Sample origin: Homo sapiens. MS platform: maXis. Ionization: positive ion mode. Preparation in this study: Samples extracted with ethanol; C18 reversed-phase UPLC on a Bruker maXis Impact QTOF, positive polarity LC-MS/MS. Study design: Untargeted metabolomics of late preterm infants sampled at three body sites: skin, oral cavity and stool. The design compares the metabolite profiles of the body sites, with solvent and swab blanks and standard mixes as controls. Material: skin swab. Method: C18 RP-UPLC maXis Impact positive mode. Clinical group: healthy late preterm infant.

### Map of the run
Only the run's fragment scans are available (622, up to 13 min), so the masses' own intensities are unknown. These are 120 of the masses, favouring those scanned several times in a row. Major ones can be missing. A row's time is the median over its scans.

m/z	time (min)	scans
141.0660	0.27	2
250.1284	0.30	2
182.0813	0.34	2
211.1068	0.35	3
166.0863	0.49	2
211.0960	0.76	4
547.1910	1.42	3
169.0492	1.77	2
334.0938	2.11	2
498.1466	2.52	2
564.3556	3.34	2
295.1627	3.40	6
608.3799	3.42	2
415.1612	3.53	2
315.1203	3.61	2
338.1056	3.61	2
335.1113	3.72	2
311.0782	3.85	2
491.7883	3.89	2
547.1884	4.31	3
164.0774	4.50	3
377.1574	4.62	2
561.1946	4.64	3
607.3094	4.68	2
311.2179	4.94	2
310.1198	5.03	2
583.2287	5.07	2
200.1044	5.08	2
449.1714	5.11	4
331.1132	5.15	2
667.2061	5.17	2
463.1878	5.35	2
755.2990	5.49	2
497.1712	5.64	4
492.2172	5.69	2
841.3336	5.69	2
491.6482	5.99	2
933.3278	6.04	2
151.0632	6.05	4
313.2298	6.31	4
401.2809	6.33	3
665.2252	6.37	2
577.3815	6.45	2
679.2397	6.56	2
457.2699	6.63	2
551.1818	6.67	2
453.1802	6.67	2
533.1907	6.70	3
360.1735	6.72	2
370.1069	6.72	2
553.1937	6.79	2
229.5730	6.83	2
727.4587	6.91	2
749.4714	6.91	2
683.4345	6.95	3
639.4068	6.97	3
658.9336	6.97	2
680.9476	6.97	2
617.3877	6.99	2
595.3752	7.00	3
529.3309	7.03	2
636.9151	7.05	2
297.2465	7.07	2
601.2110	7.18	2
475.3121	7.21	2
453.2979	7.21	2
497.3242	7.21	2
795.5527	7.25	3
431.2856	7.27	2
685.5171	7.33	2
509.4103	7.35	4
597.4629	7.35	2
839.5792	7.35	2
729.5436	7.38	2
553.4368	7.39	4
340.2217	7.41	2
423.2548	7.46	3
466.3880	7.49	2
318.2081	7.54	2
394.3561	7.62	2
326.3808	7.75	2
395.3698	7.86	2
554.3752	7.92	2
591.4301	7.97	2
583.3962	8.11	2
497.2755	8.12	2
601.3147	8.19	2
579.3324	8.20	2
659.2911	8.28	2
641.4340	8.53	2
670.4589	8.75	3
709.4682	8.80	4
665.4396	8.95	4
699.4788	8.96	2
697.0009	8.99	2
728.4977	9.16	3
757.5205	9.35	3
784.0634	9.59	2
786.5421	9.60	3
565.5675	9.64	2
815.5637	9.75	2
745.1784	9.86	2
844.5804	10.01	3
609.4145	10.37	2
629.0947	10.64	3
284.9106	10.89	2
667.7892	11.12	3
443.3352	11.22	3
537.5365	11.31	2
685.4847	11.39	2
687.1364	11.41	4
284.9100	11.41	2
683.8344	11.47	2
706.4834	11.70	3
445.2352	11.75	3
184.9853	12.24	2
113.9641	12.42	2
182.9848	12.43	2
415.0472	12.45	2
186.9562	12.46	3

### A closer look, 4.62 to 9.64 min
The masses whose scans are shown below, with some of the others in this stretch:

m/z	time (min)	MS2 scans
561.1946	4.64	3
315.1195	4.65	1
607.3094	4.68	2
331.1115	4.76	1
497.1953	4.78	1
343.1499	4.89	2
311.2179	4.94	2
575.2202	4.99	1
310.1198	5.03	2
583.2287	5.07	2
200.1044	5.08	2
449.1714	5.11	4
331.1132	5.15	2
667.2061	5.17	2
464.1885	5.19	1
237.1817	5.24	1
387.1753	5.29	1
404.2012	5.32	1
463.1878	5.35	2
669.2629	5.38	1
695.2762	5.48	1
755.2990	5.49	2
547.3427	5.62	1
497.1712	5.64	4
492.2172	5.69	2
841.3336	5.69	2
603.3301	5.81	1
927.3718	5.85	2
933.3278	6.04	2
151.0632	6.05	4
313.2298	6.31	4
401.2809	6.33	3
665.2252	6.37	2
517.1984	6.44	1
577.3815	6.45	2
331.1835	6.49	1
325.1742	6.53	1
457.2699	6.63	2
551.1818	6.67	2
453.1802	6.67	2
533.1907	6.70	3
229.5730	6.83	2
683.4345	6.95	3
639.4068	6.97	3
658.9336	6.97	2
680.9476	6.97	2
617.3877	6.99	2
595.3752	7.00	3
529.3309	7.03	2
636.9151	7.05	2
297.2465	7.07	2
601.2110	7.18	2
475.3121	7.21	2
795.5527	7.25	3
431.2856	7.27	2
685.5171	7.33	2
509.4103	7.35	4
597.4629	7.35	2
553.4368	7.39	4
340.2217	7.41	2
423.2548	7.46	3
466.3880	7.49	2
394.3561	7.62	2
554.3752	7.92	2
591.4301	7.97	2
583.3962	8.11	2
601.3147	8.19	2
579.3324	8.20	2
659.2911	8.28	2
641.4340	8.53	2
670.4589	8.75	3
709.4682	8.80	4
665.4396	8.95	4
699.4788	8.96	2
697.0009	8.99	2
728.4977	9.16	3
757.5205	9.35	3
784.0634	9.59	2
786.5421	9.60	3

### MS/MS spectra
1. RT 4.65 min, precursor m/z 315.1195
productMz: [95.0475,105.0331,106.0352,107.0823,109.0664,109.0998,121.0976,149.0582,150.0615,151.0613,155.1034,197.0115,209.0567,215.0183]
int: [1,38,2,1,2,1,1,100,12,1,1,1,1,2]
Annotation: [M+H]+ of C18H18O5, probably Diethylene glycol dibenzoate, O=C(OCCOCCOC(=O)c1ccccc1)c1ccccc1. A better scan would help confirm this. Confidence 0.78.
Chance of each structure for C18H18O5 [M+H]+:
- Diethylene glycol dibenzoate, O=C(OCCOCCOC(=O)c1ccccc1)c1ccccc1 (78%)
- other (22%)
Peaks:
- 105.0331 = C7H5O+ benzoyl
- 149.0582 = C9H9O2+

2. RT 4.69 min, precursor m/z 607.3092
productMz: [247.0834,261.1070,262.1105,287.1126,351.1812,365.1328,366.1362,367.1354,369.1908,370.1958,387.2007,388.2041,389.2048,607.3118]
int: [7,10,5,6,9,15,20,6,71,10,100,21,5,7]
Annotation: Best ion formula, uncertain: C33H43N4O7+. A better scan would help confirm this. Confidence 0.50.
Peaks:
- 261.1070 = C10H17N2O6+
- 365.1328 = C17H21N2O7+
- 366.1362 = C21H20NO5+
- 607.3118 = C33H43N4O7+ precursor

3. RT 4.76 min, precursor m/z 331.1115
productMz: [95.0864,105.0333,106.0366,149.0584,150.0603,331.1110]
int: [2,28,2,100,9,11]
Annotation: Ion C16H20NaO6+, likely [M+Na]+ of C16H20O6; structure open. Confidence 0.84.
Chance of each structure for C16H20O6 [M+Na]+:
- 2-[2-(2-prop-2-enoyloxyethoxy)ethoxy]ethyl benzoate, C=CC(=O)OCCOCCOCCOC(=O)c1ccccc1 (9%)
- CCOC(=O)CC1(C2(c3ccccc3)OCCO2)OCCO1 (8%)
- other (83%)
Peaks:
- 105.0333 = C7H5O+

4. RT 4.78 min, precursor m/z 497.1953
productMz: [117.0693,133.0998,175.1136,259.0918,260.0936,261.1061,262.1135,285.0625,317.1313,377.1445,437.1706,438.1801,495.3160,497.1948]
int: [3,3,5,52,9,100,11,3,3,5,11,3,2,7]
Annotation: Ion formula C22H34NaO11+; adduct and structure open. A better scan would help confirm this. Some main peaks are unassigned, so the spectrum may be mixed.

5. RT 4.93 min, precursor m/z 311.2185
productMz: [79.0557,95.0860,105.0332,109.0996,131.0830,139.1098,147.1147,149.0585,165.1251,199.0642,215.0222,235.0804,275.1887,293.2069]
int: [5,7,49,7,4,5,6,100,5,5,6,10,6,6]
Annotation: Ion C18H31O4+, likely [M+H]+ of C18H30O4; structure open. Confidence 0.76.
Peaks:
- 79.0557 = C6H7+
- 95.0860 = C7H11+
- 105.0332 = C7H5O+
- 109.0996 = C8H13+
- 149.0585 = C9H9O2+

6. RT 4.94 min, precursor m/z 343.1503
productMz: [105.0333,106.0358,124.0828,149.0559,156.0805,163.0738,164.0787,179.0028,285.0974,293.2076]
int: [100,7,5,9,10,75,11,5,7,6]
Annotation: [M+H]+ of C20H22O5; a weak lead is Di(propylene glycol) dibenzoate, CC(COCC(C)OC(=O)c1ccccc1)OC(=O)c1ccccc1 or something close to it. A better scan would help confirm this. Confidence 0.58.
Chance of each structure for C20H22O5 [M+H]+:
- Di(propylene glycol) dibenzoate, CC(COCC(C)OC(=O)c1ccccc1)OC(=O)c1ccccc1 (35%)
- 2-(2-benzoyloxypropoxy)propyl benzoate, CC(COC(=O)c1ccccc1)OCC(C)OC(=O)c1ccccc1 (21%)
- 3-(3-benzoyloxypropoxy)propyl benzoate, O=C(OCCCOCCCOC(=O)c1ccccc1)c1ccccc1 (8%)
- 3-(2-benzoyloxypropoxy)propyl benzoate, CC(COCCCOC(=O)c1ccccc1)OC(=O)c1ccccc1 (3%)
- other (33%)
Peaks:
- 105.0333 = C7H5O+
- 163.0738 = C10H11O2+

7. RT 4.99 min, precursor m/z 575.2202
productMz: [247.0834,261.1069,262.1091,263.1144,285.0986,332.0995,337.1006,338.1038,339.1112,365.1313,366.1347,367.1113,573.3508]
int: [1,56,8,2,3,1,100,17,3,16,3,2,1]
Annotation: Best ion formula, uncertain: C31H36NaO9+. Some main peaks are unassigned, so the spectrum may be mixed.

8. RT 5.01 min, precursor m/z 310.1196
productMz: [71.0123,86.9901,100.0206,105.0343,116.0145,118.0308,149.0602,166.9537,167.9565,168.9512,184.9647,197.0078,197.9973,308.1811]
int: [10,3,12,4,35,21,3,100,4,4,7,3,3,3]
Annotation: Best ion formula, uncertain: C12H25NO4PS+.

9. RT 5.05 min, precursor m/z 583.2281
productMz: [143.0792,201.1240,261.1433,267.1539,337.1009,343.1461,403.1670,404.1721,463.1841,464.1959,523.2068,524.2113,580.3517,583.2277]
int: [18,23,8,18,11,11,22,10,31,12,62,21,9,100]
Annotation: Losses from the precursor: C2H4O2 to 523.2068, C6H12O6 to 403.1670.

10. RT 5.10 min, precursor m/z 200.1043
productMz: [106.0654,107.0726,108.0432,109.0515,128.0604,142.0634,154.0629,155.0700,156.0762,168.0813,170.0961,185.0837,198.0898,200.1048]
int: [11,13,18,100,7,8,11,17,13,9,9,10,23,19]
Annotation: Ion C13H14NO+, likely [M+H]+ of C13H13NO; structure open. Confidence 0.99.
Chance of each structure for C13H13NO [M+H]+:
- 4-(2-methylanilino)phenol, Cc1ccccc1Nc1ccc(O)cc1 (21%)
- other (79%)
Peaks:
- 106.0654 = C7H8N+
- 108.0432 = C6H6NO+
- 168.0813 = C12H10N+
- 170.0961 = C12H12N+

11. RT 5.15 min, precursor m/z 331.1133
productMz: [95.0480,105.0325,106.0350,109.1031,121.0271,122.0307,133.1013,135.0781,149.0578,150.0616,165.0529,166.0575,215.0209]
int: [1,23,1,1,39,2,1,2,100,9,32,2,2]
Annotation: Ion C18H19O6+, likely [M+H]+ of C18H18O6; structure open. Some main peaks are unassigned, so the spectrum may be mixed.

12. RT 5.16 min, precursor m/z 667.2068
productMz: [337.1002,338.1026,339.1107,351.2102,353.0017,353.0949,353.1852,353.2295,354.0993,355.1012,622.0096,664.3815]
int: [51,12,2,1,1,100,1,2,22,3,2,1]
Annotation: Formula candidates: C27H39O19+, score 0.33.

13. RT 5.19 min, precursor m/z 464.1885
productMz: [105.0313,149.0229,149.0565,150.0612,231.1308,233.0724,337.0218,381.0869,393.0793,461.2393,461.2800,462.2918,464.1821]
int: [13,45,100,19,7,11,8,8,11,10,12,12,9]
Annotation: Best ion formula, uncertain: C23H30NO9+. A better scan would help confirm this. Some main peaks are unassigned, so the spectrum may be mixed.

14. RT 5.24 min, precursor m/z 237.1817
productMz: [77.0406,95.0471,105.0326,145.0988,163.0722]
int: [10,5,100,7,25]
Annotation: Formula candidates: C10H25N2O4+, score 0.13.

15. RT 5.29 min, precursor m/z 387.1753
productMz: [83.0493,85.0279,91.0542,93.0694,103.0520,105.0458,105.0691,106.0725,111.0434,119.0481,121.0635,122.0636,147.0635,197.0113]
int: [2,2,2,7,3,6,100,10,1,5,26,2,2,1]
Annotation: Ion C21H27N2O3S+, likely [M+H]+ of C21H26N2O3S; structure open. A better scan would help confirm this. Confidence 0.73.
Peaks:
- 93.0694 = C7H9+
- 105.0458 = C6H5N2+
- 105.0691 = C8H9+
- 119.0481 = C8H7O+
- 121.0635 = C8H9O+

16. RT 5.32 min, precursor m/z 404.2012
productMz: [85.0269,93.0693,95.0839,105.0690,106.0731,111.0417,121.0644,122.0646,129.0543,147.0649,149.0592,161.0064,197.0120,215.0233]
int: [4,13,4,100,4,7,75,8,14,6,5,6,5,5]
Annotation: Comes out with scan 15, and together they fit one molecule, C21H26N2O3S, as [M+H]+ there and [M+NH4]+ here. From this scan alone: Formula candidates: C21H30N3O3S+, score 0.28.

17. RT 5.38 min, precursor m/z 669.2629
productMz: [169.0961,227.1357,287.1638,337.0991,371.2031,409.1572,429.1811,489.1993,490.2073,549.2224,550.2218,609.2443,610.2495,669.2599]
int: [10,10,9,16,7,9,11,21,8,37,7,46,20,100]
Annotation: Losses from the precursor: C2H4O2 to 609.2443, C6H12O6 to 489.1993.

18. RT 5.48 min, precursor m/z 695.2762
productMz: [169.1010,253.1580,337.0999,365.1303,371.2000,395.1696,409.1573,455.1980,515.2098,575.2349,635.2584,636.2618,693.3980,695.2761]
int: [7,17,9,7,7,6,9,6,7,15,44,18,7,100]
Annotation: Losses from the precursor: C2H4O2 to 635.2584, C6H12O6 to 515.2098.

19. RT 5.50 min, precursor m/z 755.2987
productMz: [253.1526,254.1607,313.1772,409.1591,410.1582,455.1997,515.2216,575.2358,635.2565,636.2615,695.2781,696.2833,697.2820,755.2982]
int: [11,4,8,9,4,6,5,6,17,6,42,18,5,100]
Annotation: Losses from the precursor: C2H4O2 to 695.2781, C6H12O6 to 575.2358.

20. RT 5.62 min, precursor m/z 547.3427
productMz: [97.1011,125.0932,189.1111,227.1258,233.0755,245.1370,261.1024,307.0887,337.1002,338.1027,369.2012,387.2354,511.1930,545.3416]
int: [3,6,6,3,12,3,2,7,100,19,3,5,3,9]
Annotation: Best ion formula, uncertain: C28H51O10+. A better scan would help confirm this. Some main peaks are unassigned, so the spectrum may be mixed.

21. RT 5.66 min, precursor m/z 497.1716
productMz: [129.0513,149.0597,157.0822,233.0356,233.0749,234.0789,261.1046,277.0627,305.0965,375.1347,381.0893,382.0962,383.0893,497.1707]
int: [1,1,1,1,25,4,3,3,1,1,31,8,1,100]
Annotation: Best ion formula, uncertain: C23H29O12+. This spectrum alone may not be enough to confirm it.

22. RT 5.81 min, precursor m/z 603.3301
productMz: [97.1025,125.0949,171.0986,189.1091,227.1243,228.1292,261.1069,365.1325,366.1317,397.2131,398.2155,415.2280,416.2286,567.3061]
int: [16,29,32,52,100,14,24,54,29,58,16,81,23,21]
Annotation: Best ion formula, uncertain: C30H49O12+. The selected precursor is its M+2 isotope peak.

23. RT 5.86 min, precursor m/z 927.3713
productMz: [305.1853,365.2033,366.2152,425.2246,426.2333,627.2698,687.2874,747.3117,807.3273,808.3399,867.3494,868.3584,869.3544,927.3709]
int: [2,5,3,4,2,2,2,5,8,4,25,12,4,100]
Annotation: Losses from the precursor: C2H4O2 to 867.3494, C6H12O6 to 747.3117.

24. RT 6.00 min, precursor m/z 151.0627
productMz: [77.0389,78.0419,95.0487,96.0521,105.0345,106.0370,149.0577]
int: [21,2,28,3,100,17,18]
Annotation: Ion formula C6H7N4O+; adduct and structure open. A better scan would help confirm this. Some main peaks are unassigned, so the spectrum may be mixed.

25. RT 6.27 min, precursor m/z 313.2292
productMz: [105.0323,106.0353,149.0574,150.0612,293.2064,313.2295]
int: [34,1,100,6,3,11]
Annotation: Best ion formula, uncertain: C18H31O4+. The selected precursor is its M+2 isotope peak.

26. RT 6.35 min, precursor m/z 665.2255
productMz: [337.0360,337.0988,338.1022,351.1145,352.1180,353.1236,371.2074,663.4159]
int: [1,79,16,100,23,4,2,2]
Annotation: Formula candidates: C28H41O18+, score 0.12; C35H37O13+, score 0.10.

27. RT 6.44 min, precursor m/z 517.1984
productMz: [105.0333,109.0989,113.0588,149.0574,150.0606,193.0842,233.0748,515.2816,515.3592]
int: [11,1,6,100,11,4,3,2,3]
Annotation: Formula candidates: C25H35NaO8P+, score 0.10.

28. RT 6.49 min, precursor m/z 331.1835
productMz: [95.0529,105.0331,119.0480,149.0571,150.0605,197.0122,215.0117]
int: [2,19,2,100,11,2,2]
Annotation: [M+Na]+ of C18H28O4; best candidate, uncertain: 2-(2-heptoxyethoxy)ethyl benzoate, CCCCCCCOCCOCCOC(=O)c1ccccc1. Confidence 0.58.
Chance of each structure for C18H28O4 [M+Na]+:
- 2-(2-heptoxyethoxy)ethyl benzoate, CCCCCCCOCCOCCOC(=O)c1ccccc1 (58%)
- other (42%)
Peaks:
- 149.0571 = C7H10NaO2+

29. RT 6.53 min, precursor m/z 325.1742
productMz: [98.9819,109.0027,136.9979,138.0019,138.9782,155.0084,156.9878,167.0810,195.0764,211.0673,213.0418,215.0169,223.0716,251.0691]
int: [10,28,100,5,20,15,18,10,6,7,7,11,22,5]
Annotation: Best ion formula, uncertain: C14H30O6P+. A better scan would help confirm this. Some main peaks are unassigned, so the spectrum may be mixed.

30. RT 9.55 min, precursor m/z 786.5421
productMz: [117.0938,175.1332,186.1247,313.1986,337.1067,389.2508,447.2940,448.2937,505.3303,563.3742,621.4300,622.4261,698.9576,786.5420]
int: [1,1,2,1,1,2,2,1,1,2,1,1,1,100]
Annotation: Best ion formula, uncertain: C44H78NNaO7P+. This ion alone may not settle the call.

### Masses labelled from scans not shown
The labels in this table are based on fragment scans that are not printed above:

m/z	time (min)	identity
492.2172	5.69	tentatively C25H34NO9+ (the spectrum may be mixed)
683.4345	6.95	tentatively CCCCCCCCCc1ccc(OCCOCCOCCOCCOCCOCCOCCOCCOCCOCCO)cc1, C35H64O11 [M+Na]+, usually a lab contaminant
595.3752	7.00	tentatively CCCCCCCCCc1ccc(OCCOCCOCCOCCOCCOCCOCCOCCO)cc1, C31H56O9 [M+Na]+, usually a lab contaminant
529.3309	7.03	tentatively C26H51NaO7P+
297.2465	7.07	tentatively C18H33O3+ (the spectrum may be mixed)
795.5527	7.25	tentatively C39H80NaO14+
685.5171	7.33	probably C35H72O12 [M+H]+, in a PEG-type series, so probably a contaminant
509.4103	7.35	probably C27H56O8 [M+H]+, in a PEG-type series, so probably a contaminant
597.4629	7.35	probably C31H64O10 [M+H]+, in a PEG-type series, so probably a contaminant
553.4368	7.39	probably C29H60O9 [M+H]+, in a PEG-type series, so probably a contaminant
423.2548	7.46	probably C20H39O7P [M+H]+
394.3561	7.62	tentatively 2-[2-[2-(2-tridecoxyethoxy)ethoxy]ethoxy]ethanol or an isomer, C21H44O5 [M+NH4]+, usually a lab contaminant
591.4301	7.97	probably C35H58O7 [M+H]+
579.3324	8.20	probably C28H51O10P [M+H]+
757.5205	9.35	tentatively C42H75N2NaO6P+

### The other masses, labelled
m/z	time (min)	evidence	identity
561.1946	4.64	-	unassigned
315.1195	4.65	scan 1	likely Diethylene glycol dibenzoate, C18H18O5 [M+H]+, usually a lab contaminant
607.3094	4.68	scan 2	tentatively C33H43N4O7+
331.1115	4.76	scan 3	probably C16H20O6 [M+Na]+
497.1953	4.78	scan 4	probably C22H34NaO11+ (the spectrum may be mixed)
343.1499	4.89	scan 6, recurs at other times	tentatively Di(propylene glycol) dibenzoate or an isomer, C20H22O5 [M+H]+, usually a lab contaminant (perhaps background, or a peak's tail)
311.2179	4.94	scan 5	probably C18H30O4 [M+H]+
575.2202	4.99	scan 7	tentatively C31H36NaO9+ (the spectrum may be mixed)
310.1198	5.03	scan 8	tentatively C12H25NO4PS+
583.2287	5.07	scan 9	unassigned
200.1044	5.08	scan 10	probably C13H13NO [M+H]+
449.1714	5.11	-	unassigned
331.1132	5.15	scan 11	probably C18H18O6 [M+H]+ (the spectrum may be mixed)
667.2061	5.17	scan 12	unassigned
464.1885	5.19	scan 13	tentatively C23H30NO9+ (the spectrum may be mixed)
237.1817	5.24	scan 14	unassigned
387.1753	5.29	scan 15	probably C21H26N2O3S [M+H]+
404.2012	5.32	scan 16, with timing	probably [M+NH4]+ of the molecule that gives 387.1753 (C21H26N2O3S)
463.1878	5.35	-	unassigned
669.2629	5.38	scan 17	unassigned
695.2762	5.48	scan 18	unassigned
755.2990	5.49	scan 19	unassigned
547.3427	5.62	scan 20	tentatively C28H51O10+ (the spectrum may be mixed)
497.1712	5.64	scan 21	tentatively C23H29O12+
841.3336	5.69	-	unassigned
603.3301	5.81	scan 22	perhaps an isotope peak of C30H49O12+
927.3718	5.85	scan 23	unassigned
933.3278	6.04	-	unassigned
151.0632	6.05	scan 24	probably C6H7N4O+ (the spectrum may be mixed)
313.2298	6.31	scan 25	perhaps an isotope peak of C18H31O4+
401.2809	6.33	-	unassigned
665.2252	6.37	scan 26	unassigned
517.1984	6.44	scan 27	unassigned
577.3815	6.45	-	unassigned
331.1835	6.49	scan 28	tentatively 2-(2-heptoxyethoxy)ethyl benzoate, C18H28O4 [M+Na]+, usually a lab contaminant
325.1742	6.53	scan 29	tentatively C14H30O6P+ (the spectrum may be mixed)
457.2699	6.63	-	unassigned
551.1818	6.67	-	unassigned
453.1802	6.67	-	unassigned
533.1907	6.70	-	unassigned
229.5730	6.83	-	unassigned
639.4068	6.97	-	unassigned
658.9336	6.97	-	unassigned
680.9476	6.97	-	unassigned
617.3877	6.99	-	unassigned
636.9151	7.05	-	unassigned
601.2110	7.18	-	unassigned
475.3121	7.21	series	probably a PEG-type polymer or detergent, in a series with steps of C2H4O
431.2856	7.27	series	probably a PEG-type polymer or detergent, in a series with steps of C2H4O
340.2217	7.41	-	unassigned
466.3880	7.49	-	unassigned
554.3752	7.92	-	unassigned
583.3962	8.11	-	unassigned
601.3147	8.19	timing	probably [M+Na]+ of the molecule that gives 579.3324 (C28H51O10P)
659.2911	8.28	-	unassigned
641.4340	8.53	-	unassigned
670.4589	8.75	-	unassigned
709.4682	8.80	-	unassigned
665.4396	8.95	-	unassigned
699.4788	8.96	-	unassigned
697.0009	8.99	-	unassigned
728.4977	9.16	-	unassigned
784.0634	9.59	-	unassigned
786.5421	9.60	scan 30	tentatively C44H78NNaO7P+

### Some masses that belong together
- At 5.29 min, 2 masses probably come from one molecule, C21H26N2O3S: 387.1753 [M+H]+ and 404.2012 [M+NH4]+.
- At 8.20 min, 2 masses probably come from one molecule, C28H51O10P: 579.3324 [M+H]+ and 601.3147 [M+Na]+.